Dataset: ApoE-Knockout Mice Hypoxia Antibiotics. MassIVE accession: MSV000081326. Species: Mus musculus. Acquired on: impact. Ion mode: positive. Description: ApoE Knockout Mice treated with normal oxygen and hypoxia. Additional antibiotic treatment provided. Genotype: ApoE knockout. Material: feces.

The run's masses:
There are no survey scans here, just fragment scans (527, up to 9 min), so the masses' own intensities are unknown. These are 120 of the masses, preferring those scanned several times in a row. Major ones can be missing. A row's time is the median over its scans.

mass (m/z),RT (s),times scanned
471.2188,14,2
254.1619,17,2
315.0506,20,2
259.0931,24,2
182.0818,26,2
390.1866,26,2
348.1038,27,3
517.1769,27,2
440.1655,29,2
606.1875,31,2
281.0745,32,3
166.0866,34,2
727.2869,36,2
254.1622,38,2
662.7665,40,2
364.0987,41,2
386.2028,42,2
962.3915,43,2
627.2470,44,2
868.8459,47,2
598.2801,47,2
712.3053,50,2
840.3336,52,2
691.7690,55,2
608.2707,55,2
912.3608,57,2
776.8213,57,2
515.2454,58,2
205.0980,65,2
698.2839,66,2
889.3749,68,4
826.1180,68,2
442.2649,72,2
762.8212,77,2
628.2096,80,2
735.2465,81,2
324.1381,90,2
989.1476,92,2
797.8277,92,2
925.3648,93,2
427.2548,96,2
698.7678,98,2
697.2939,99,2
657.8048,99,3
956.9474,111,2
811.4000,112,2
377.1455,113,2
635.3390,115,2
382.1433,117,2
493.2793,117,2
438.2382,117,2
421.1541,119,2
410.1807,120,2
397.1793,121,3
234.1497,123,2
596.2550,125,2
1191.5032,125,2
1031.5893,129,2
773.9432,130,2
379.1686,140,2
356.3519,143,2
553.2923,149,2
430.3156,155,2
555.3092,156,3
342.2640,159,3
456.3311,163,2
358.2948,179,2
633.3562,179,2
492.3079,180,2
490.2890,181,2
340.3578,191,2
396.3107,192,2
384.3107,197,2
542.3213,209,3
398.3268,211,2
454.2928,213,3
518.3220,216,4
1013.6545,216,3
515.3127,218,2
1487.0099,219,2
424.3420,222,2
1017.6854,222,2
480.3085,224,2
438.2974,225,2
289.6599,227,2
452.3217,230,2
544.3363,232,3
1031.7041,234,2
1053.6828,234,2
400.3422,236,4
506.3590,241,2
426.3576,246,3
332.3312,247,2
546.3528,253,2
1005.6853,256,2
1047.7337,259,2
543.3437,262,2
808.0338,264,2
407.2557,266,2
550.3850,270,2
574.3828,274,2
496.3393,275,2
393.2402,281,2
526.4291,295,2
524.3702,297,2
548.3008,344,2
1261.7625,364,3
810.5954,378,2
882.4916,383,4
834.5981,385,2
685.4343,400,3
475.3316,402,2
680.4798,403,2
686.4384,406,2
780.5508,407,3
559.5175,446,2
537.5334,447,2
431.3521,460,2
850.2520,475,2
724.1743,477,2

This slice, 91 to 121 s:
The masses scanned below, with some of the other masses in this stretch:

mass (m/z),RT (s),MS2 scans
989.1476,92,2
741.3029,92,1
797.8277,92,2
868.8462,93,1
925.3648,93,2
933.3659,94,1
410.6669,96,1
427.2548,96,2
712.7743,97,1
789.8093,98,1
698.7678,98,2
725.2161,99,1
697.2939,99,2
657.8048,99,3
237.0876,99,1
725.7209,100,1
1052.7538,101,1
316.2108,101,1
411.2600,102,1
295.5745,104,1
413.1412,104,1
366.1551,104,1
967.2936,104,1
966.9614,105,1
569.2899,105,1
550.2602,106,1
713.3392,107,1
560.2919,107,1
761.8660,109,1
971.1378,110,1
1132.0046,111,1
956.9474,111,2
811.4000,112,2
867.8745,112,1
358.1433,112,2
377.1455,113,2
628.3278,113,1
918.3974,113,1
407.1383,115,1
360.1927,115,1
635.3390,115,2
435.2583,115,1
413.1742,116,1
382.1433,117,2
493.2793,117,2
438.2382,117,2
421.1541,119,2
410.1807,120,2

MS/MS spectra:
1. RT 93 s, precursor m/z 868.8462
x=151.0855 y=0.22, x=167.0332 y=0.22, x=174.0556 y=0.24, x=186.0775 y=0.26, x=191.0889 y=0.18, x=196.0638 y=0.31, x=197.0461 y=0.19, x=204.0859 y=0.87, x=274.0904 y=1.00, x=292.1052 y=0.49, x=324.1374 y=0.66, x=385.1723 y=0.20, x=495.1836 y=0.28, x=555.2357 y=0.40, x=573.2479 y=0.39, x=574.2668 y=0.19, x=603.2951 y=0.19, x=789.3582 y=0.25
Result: Unassigned.

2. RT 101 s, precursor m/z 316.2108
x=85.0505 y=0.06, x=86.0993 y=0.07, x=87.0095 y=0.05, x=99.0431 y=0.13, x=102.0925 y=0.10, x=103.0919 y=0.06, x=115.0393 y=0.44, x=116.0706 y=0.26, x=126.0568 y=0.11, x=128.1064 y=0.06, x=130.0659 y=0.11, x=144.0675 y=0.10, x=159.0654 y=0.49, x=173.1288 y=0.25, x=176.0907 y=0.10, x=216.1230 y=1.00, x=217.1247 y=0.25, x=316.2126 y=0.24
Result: [M+H]+ of C16H29NO5; best candidate, uncertain: COC(=O)CCC(=O)OCCN1C(C)(C)CC(O)CC1(C)C. Estimated probability 0.58.
Structure candidates for C16H29NO5 [M+H]+, most likely first: COC(=O)CCC(=O)OCCN1C(C)(C)CC(O)CC1(C)C 58% | C=C(CC(=O)OC)OOCCN1C(C)(C)CC(O)CC1(C)C 14% | none of these 28%
Annotated peaks: 99.0431 = C5H7O2+ | 115.0393 = C5H7O3+ | 116.0706 = C5H10NO2+ | 128.1064 = C7H14NO+ | 130.0659 = C9H8N+ | 159.0654 = C7H11O4+ | 176.0907 = C7H14NO4+ | 216.1230 = C10H18NO4+ | 316.2126 = C16H30NO5+ precursor

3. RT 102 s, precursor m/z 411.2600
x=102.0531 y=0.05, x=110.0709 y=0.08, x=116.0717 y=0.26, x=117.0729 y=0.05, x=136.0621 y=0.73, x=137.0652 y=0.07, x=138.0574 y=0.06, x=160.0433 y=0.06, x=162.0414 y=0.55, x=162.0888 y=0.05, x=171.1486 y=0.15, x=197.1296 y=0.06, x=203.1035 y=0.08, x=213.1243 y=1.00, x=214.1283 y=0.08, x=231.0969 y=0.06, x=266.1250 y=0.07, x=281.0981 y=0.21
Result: Composition C20H35N4O5+; not identified further.

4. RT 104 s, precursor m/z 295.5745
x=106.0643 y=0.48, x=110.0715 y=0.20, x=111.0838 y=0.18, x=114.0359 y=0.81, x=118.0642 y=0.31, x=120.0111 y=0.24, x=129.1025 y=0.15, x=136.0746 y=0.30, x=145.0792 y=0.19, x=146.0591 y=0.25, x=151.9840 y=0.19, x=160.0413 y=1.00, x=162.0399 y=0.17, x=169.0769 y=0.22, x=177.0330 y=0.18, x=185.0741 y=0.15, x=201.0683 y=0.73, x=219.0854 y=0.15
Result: Unassigned.

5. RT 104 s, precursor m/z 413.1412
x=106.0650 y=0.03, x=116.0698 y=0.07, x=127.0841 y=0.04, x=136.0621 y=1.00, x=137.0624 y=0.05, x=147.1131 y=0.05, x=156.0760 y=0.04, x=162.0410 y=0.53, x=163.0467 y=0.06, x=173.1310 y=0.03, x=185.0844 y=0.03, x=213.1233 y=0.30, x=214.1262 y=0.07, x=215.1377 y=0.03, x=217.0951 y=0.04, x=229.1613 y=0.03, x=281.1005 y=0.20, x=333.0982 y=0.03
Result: [M+H]+ of C15H20N6O8, probably N6-Threonylcarbamoyladenosine, CC(O)C(NC(=O)Nc1ncnc2c1ncn2C1OC(CO)C(O)C1O)C(=O)O. Estimated probability 0.80. Class: Purine nucleosides.
Structure candidates for C15H20N6O8 [M+H]+, most likely first: N6-Threonylcarbamoyladenosine, CC(O)C(NC(=O)Nc1ncnc2c1ncn2C1OC(CO)C(O)C1O)C(=O)O 80% | none of these 20%
Annotated peaks: 116.0698 = C5H10NO2+ | 136.0621 = C5H6N5+ protonated adenine | 147.1131 = C6H15N2O2+ | 156.0760 = C6H10N3O2+ | 162.0410 = C6H4N5O+ | 213.1233 = C10H17N2O3+

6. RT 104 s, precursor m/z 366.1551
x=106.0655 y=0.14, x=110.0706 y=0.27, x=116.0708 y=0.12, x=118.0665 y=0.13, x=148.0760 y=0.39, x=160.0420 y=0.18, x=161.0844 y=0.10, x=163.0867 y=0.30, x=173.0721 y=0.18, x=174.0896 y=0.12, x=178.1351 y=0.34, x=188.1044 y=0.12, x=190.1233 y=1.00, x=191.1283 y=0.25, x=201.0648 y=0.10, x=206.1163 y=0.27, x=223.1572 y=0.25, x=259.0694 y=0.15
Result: Best ion formula, uncertain: C18H24NO7+. Estimated probability 0.56.
Structure candidates for C18H23NO7 [M+H]+, most likely first: CC(C)CC1=CC2C(OC(=O)C3OC(O)(CO)C(O)C3O)=CN=C2C=C1 22% | none of these 78%
Annotated peaks: 106.0655 = C7H8N+ | 116.0708 = C5H10NO2+ | 148.0760 = C9H10NO+ | 178.1351 = C12H18O+• | 190.1233 = C12H16NO+ | 206.1163 = C12H16NO2+ | 223.1572 = C13H21NO2+• | 259.0694 = C10H13NO7+•

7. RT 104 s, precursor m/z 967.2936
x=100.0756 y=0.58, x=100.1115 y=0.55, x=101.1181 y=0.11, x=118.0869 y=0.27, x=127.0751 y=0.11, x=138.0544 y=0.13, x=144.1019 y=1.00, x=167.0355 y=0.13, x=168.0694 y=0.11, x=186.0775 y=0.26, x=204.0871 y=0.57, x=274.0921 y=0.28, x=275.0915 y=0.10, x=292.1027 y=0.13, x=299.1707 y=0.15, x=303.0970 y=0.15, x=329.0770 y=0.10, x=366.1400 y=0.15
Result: Fragments with one fitting formula: 144.1019 C7H14NO2+, 118.0869 C5H12NO2+, 100.1115 C6H14N+.

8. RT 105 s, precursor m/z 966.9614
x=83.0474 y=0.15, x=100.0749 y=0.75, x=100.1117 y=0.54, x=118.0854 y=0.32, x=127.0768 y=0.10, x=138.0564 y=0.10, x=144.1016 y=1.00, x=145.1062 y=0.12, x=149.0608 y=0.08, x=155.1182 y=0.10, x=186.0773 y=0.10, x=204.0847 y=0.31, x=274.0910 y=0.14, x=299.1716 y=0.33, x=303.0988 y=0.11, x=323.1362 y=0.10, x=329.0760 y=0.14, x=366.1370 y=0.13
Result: Fragments with one fitting formula: 155.1182 C8H15N2O+, 118.0854 C5H12NO2+, 100.1117 C6H14N+.

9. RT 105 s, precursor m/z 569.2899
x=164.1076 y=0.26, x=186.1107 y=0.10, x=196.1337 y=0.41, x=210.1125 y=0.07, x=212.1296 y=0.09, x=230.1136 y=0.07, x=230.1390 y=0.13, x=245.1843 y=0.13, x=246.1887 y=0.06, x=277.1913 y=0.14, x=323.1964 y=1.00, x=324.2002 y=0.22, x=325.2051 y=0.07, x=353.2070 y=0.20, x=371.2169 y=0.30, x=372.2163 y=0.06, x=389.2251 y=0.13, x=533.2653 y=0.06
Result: Neutral losses: C6H12O6 to 389.2251, C12H20O10 to 245.1843. Fragments with one fitting formula: 164.1076 C10H14NO+.

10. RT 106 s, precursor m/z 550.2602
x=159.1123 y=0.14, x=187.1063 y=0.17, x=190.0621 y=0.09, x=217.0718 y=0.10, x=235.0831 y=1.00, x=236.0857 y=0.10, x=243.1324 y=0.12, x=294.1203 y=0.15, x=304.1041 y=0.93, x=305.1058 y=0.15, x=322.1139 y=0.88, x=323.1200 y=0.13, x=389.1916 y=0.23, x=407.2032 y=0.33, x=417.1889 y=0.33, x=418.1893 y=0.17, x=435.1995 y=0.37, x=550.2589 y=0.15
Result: Likely formula C24H35N7O8 ([M+H]+, ion C24H36N7O8+). This scan alone may not settle the call. Estimated probability 0.77.
Annotated peaks: 159.1123 = C7H15N2O2+ | 217.0718 = C10H9N4O2+ | 235.0831 = C10H11N4O3+ | 294.1203 = C12H16N5O4+ | 304.1041 = C13H14N5O4+ | 322.1139 = C13H16N5O5+ | 407.2032 = C18H27N6O5+ | 550.2589 = C24H36N7O8+ precursor

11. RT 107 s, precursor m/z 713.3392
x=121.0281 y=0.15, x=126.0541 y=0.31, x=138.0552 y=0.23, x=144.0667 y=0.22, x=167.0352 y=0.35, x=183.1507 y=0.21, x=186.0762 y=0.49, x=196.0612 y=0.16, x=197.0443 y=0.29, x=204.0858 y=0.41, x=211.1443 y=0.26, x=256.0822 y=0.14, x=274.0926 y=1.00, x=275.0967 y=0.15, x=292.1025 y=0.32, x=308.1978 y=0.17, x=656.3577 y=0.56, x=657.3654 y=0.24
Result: Fragments with one fitting formula: 138.0552 C7H8NO2+.

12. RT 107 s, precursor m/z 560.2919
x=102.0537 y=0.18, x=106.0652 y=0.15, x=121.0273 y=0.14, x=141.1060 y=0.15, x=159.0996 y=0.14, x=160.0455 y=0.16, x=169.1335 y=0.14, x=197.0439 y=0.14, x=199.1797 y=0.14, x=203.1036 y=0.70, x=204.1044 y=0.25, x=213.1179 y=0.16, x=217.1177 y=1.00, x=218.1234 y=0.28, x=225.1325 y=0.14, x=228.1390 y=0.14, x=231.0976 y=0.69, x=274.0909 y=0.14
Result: Best ion formula, uncertain: C24H42N5O10+. Estimated probability 0.52.
Annotated peaks: 106.0652 = C7H8N+ | 121.0273 = C7H5O2+ | 169.1335 = C9H17N2O+ | 197.0439 = C9H9O5+ | 199.1797 = C11H23N2O+ | 213.1179 = C5H17N4O5+ | 217.1177 = C9H17N2O4+ | 225.1325 = C9H21O6+ | 228.1390 = C15H18NO+ | 231.0976 = C9H15N2O5+ | 274.0909 = C11H16NO7+

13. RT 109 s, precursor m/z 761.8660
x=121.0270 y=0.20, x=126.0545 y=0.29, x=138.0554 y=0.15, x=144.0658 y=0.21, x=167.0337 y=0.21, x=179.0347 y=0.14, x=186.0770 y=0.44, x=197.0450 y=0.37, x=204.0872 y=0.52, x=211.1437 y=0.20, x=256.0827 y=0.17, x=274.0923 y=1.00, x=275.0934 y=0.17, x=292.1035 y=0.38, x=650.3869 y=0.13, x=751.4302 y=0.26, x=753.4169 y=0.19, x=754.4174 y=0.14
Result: Fragments with one fitting formula: 144.0658 C6H10NO3+, 138.0554 C7H8NO2+.

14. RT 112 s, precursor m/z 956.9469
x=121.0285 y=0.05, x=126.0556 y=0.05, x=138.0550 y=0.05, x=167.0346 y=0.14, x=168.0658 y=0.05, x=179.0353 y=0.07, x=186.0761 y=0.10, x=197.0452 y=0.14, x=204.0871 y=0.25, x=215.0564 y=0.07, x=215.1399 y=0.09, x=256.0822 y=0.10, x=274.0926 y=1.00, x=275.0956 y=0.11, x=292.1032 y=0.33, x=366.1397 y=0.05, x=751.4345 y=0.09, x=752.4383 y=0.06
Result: Fragments with one fitting formula: 138.0550 C7H8NO2+, 126.0556 C6H8NO2+.

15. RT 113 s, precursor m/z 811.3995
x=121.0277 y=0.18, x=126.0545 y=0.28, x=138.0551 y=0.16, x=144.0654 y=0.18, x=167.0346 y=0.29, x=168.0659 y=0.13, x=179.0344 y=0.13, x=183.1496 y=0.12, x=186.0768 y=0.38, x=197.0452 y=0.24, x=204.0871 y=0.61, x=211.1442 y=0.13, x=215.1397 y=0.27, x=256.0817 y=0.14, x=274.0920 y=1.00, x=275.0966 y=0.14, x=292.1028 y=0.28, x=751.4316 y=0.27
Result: Fragments with one fitting formula: 168.0659 C8H10NO3+, 144.0654 C6H10NO3+, 138.0551 C7H8NO2+.

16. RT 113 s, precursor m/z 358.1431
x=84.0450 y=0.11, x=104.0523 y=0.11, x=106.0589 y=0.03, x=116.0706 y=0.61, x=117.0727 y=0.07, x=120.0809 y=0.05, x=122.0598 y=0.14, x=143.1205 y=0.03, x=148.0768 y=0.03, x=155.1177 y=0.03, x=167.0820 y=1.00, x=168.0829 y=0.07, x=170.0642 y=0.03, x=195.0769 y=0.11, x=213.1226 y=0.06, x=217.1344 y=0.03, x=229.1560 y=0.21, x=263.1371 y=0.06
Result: Likely formula C15H23N3O5S ([M+H]+, ion C15H24N3O5S+). Estimated probability 0.82.
Structure candidates, most likely first: CSCCC(NC(=O)C1CCC(=O)N1)C(=O)N1CCCC1C(=O)O as [M+H]+ (in silico) 20% | Glu-Met-Pro, CSCCC(NC(=O)C(N)CCC(=O)O)C(=O)N1CCCC1C(=O)O as [M+H-H2O]+ 4% | none of these 76%
Annotated peaks: 84.0450 = C4H6NO+ | 104.0523 = C4H10NS+ | 116.0706 = C5H10NO2+ | 120.0809 = C8H10N+ | 122.0598 = C7H8NO+ | 167.0820 = C8H11N2O2+ | 195.0769 = C9H11N2O3+ | 213.1226 = C10H17N2O3+ | 229.1560 = C14H19N3+• | 263.1371 = C14H19N2O3+ (CH5NO2S lost)

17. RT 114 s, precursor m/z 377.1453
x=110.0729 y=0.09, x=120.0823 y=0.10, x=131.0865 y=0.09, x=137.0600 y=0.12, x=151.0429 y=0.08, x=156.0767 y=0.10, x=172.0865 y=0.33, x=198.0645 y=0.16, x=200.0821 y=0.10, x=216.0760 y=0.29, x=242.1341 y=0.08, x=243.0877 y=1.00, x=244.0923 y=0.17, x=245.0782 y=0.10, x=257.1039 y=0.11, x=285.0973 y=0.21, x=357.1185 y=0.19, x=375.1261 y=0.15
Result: [M+H]+ of C17H20N4O6; best candidate, uncertain: Riboflavin, Cc1cc2nc3c(=O)[nH]c(=O)nc-3n(CC(O)C(O)C(O)CO)c2cc1C. Estimated probability 0.70. Class: Pteridines and derivatives.
Structure candidates for C17H20N4O6 [M+H]+, most likely first: Riboflavin, Cc1cc2nc3c(=O)[nH]c(=O)nc-3n(CC(O)C(O)C(O)CO)c2cc1C 70% | Cc1cc2nc3[nH]c(=O)n(CC(O)C(O)C(O)CO)c(=O)c3nc2cc1C 7% | Cc1cc2nc3c(=O)[nH]c(=O)[nH]c3nc2cc1CCC(O)C(O)C(O)CO 4% | Cc1cc(CC(O)C(O)C(O)CO)c2nc3[nH]c(=O)[nH]c(=O)c3nc2c1C 3% | none of these 16%
Annotated peaks: 137.0600 = C8H9O2+ | 156.0767 = C6H10N3O2+ | 172.0865 = C10H10N3+ | 200.0821 = C11H10N3O+ | 216.0760 = C11H10N3O2+ | 243.0877 = C12H11N4O2+ | 245.0782 = C12H11N3O3+• | 285.0973 = C14H13N4O3+ (C3H8O3 lost)

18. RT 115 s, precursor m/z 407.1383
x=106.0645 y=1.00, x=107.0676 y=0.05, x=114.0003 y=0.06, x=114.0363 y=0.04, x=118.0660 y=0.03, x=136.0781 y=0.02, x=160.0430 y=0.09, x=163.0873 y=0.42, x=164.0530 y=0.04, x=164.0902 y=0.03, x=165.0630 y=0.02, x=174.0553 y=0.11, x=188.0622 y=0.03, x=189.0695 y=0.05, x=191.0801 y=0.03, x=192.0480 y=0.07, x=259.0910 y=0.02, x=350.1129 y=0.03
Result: [M+H]+ of C18H22N4O5S; a weak lead is CNC(=O)NC(C(=O)NC1C(=O)N2C1SC(C)(C)C2C(=O)O)c1ccccc1 or something close to it. Estimated probability 0.52. Class: Peptidomimetics.
Annotated peaks: 106.0645 = C7H8N+ | 114.0003 = C4H4NOS+ | 160.0430 = C6H10NO2S+ | 163.0873 = C9H11N2O+ | 164.0530 = C9H10NS+ | 174.0553 = C10H8NO2+ | 192.0480 = C10H10NOS+

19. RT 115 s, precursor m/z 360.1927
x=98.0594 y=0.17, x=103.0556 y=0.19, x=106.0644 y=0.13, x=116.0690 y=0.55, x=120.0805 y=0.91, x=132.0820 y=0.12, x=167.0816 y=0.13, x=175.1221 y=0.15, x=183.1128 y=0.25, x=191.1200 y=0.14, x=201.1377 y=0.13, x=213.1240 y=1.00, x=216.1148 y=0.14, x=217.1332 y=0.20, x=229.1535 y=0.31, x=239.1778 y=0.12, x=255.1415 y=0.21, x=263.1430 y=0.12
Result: Likely formula C19H25N3O4 ([M+H]+, ion C19H26N3O4+). This scan alone may not settle the call. Estimated probability 0.73.
Structure candidates for C19H25N3O4 [M+H]+, most likely first: Phe-Pro-Pro, NC(Cc1ccccc1)C(=O)N1CCCC1C(=O)N1CCCC1C(=O)O 29% | Pro-Phe-Pro, O=C(NC(Cc1ccccc1)C(=O)N1CCCC1C(=O)O)C1CCCN1 11% | none of these 60%
Annotated peaks: 98.0594 = C5H8NO+ | 106.0644 = C7H8N+ | 120.0805 = C8H10N+ | 167.0816 = C8H11N2O2+ | 175.1221 = C11H15N2+ | 183.1128 = C9H15N2O2+ | 201.1377 = C13H17N2+ | 213.1240 = C10H17N2O3+ | 216.1148 = C14H16O2+• | 217.1332 = C13H17N2O+ | 229.1535 = C11H21N2O3+ | 239.1778 = C18H23+

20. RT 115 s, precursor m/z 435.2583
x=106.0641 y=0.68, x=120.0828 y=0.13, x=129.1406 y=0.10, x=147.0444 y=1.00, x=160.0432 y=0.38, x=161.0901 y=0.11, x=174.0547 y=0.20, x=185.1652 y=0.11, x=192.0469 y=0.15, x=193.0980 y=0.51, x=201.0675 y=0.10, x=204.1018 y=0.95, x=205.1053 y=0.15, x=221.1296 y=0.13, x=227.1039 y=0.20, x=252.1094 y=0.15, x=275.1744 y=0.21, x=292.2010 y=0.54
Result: Best ion formula, uncertain: C22H35N4O5+. This scan alone may not settle the call. Estimated probability 0.55.
Annotated peaks: 106.0641 = C7H8N+ | 147.0444 = C9H7O2+ | 174.0547 = C10H8NO2+ | 185.1652 = C10H21N2O+ | 204.1018 = C12H14NO2+ | 227.1039 = C13H13N3O+• | 252.1094 = C12H16N2O4+• | 275.1744 = C16H23N2O2+ | 292.2010 = C16H26N3O2+

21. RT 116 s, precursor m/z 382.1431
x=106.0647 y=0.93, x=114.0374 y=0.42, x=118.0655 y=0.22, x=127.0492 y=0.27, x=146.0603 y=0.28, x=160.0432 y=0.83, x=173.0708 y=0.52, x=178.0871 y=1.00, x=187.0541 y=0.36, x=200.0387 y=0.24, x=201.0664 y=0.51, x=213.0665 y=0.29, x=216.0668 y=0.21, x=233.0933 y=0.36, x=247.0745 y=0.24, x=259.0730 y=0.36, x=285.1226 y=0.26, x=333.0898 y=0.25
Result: Likely formula C17H23N3O5S ([M+H]+, ion C17H24N3O5S+). Estimated probability 0.78. Class: Carboxylic acids and derivatives.
Structure candidates for C17H23N3O5S [M+H]+, most likely first: COC(=O)C(NC(=O)C(N)c1ccccc1)C1NC(C(=O)O)C(C)(C)S1 (in silico) 14% | none of these 86%
Annotated peaks: 106.0647 = C7H8N+ | 114.0374 = C5H8NS+ | 118.0655 = C8H8N+ | 127.0492 = C5H7N2O2+ | 146.0603 = C9H8NO+ | 160.0432 = C6H10NO2S+ | 173.0708 = C10H9N2O+ | 201.0664 = C11H9N2O2+ | 216.0668 = C15H8N2+• | 233.0933 = C15H11N3+• | 247.0745 = C9H15N2O4S+ | 259.0730 = C10H15N2O4S+ | 285.1226 = C16H17N2O3+ | 333.0898 = C16H17N2O4S+

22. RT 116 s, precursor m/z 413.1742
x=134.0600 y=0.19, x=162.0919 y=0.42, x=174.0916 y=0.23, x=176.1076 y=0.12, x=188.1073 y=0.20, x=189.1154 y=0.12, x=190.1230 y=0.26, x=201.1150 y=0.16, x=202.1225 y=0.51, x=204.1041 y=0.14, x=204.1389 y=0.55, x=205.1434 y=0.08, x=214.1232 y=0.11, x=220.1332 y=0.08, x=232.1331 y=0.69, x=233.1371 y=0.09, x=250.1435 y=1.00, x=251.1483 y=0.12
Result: Best ion formula, uncertain: C19H29N2O6S+. This scan alone may not settle the call. Estimated probability 0.77.
Annotated peaks: 134.0600 = C8H8NO+ | 162.0919 = C10H12NO+ | 174.0916 = C11H12NO+ | 176.1076 = C11H14NO+ | 188.1073 = C12H14NO+ | 189.1154 = C12H15NO+• | 190.1230 = C12H16NO+ | 201.1150 = C13H15NO+• | 202.1225 = C13H16NO+ | 204.1041 = C9H18NO2S+ | 204.1389 = C13H18NO+ | 214.1232 = C14H16NO+ | 220.1332 = C13H18NO2+ | 232.1331 = C14H18NO2+ | 250.1435 = C14H20NO3+

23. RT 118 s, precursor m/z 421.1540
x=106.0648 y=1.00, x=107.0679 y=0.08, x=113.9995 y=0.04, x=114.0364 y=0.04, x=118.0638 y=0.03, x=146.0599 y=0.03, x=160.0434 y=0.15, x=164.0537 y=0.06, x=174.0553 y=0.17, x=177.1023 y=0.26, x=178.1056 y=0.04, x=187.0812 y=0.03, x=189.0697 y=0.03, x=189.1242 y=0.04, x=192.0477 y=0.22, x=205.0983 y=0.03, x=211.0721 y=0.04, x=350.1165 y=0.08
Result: [M+H]+ of C19H24N4O5S; a weak lead is CC(N)C(=O)NC(C(=O)NC1C(=O)N2C1SC(C)(C)C2C(=O)O)c1ccccc1 or something close to it. Estimated probability 0.63.
Annotated peaks: 106.0648 = C7H8N+ | 160.0434 = C6H10NO2S+ | 174.0553 = C10H8NO2+ | 177.1023 = C10H13N2O+ | 192.0477 = C10H10NOS+ | 350.1165 = C16H20N3O4S+ (C3H5NO lost)

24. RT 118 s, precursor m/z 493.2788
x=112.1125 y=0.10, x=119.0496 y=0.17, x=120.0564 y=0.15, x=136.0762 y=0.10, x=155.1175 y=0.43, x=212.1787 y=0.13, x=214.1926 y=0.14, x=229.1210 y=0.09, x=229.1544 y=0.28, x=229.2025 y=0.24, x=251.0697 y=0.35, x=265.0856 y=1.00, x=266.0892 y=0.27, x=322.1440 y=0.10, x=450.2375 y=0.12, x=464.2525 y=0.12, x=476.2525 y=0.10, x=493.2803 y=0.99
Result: [M+H]+ of C28H36N4O4; a weak lead is O=C1C2c3cc(ccc3OC2c2ccc(O)cc2)C2CC(O)=NCCCN1CCCCNCCCN2 or something close to it. Estimated probability 0.51.
Structure candidates for C28H36N4O4 [M+H]+, most likely first: O=C1C2c3cc(ccc3OC2c2ccc(O)cc2)C2CC(O)=NCCCN1CCCCNCCCN2 35% | O=C1CC2NCCCNCCCCN(CCCN1)C(=O)C=Cc1ccc(O)c(c1)Oc1ccc2cc1 12% | O=C1CC2NCCCNCCCCN(CCCN1)C(=O)C1c3c(cccc32)OC1c1ccc(O)cc1 11% | O=C1CC2NCCCCNCCCN(CCCN1)C(=O)C1c3cc2ccc3OC1c1ccc(O)cc1 6% | none of these 36%
Annotated peaks: 112.1125 = C7H14N+ | 119.0496 = C8H7O+ | 136.0762 = C8H10NO+ | 155.1175 = C8H15N2O+ | 229.1210 = C15H17O2+ | 229.1544 = C11H21N2O3+ | 229.2025 = C11H25N4O+ | 251.0697 = C16H11O3+ | 265.0856 = C17H13O3+ | 322.1440 = C20H20NO3+ | 450.2375 = C26H32N3O4+ (C2H5N lost) | 464.2525 = C27H34N3O4+ (CH3N lost) | 476.2525 = C28H34N3O4+ (NH3 lost) | 493.2803 = C28H37N4O4+ precursor

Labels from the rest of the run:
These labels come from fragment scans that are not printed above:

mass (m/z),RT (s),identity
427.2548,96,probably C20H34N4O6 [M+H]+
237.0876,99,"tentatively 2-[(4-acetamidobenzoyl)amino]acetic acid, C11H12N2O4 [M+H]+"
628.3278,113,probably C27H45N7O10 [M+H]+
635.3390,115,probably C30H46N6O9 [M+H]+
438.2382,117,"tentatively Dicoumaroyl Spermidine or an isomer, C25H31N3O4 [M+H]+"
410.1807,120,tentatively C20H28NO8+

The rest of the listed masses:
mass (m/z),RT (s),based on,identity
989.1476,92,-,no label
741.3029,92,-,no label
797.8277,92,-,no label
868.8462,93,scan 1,no label
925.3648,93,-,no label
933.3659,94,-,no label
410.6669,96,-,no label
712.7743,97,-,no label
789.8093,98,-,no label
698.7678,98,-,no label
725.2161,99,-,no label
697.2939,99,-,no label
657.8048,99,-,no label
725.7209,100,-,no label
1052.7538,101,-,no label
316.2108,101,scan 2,"tentatively COC(=O)CCC(=O)OCCN1C(C)(C)CC(O)CC1(C)C, C16H29NO5 [M+H]+, usually a lab contaminant"
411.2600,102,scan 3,probably C20H35N4O5+
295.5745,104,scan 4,no label
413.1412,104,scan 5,"likely N6-Threonylcarbamoyladenosine, C15H20N6O8 [M+H]+"
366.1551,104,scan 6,tentatively C18H24NO7+
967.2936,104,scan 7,no label
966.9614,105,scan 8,no label
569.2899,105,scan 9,no label
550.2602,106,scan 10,probably C24H35N7O8 [M+H]+
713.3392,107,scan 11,no label
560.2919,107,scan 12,tentatively C24H42N5O10+
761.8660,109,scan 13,no label
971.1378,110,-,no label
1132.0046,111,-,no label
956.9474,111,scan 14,no label
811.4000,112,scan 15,no label
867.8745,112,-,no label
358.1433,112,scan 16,probably C15H23N3O5S [M+H]+
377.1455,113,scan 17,"tentatively Riboflavin, C17H20N4O6 [M+H]+"
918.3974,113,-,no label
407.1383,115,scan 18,"tentatively CNC(=O)NC(C(=O)NC1C(=O)N2C1SC(C)(C)C2C(=O)O)c1ccccc1 or an isomer, C18H22N4O5S [M+H]+"
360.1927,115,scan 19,probably C19H25N3O4 [M+H]+
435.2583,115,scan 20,tentatively C22H35N4O5+
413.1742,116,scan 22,tentatively C19H29N2O6S+
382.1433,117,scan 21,probably C17H23N3O5S [M+H]+
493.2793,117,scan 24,"tentatively O=C1C2c3cc(ccc3OC2c2ccc(O)cc2)C2CC(O)=NCCCN1CCCCNCCCN2 or an isomer, C28H36N4O4 [M+H]+"
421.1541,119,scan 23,"tentatively CC(N)C(=O)NC(C(=O)NC1C(=O)N2C1SC(C)(C)C2C(=O)O)c1ccccc1 or an isomer, C19H24N4O5S [M+H]+"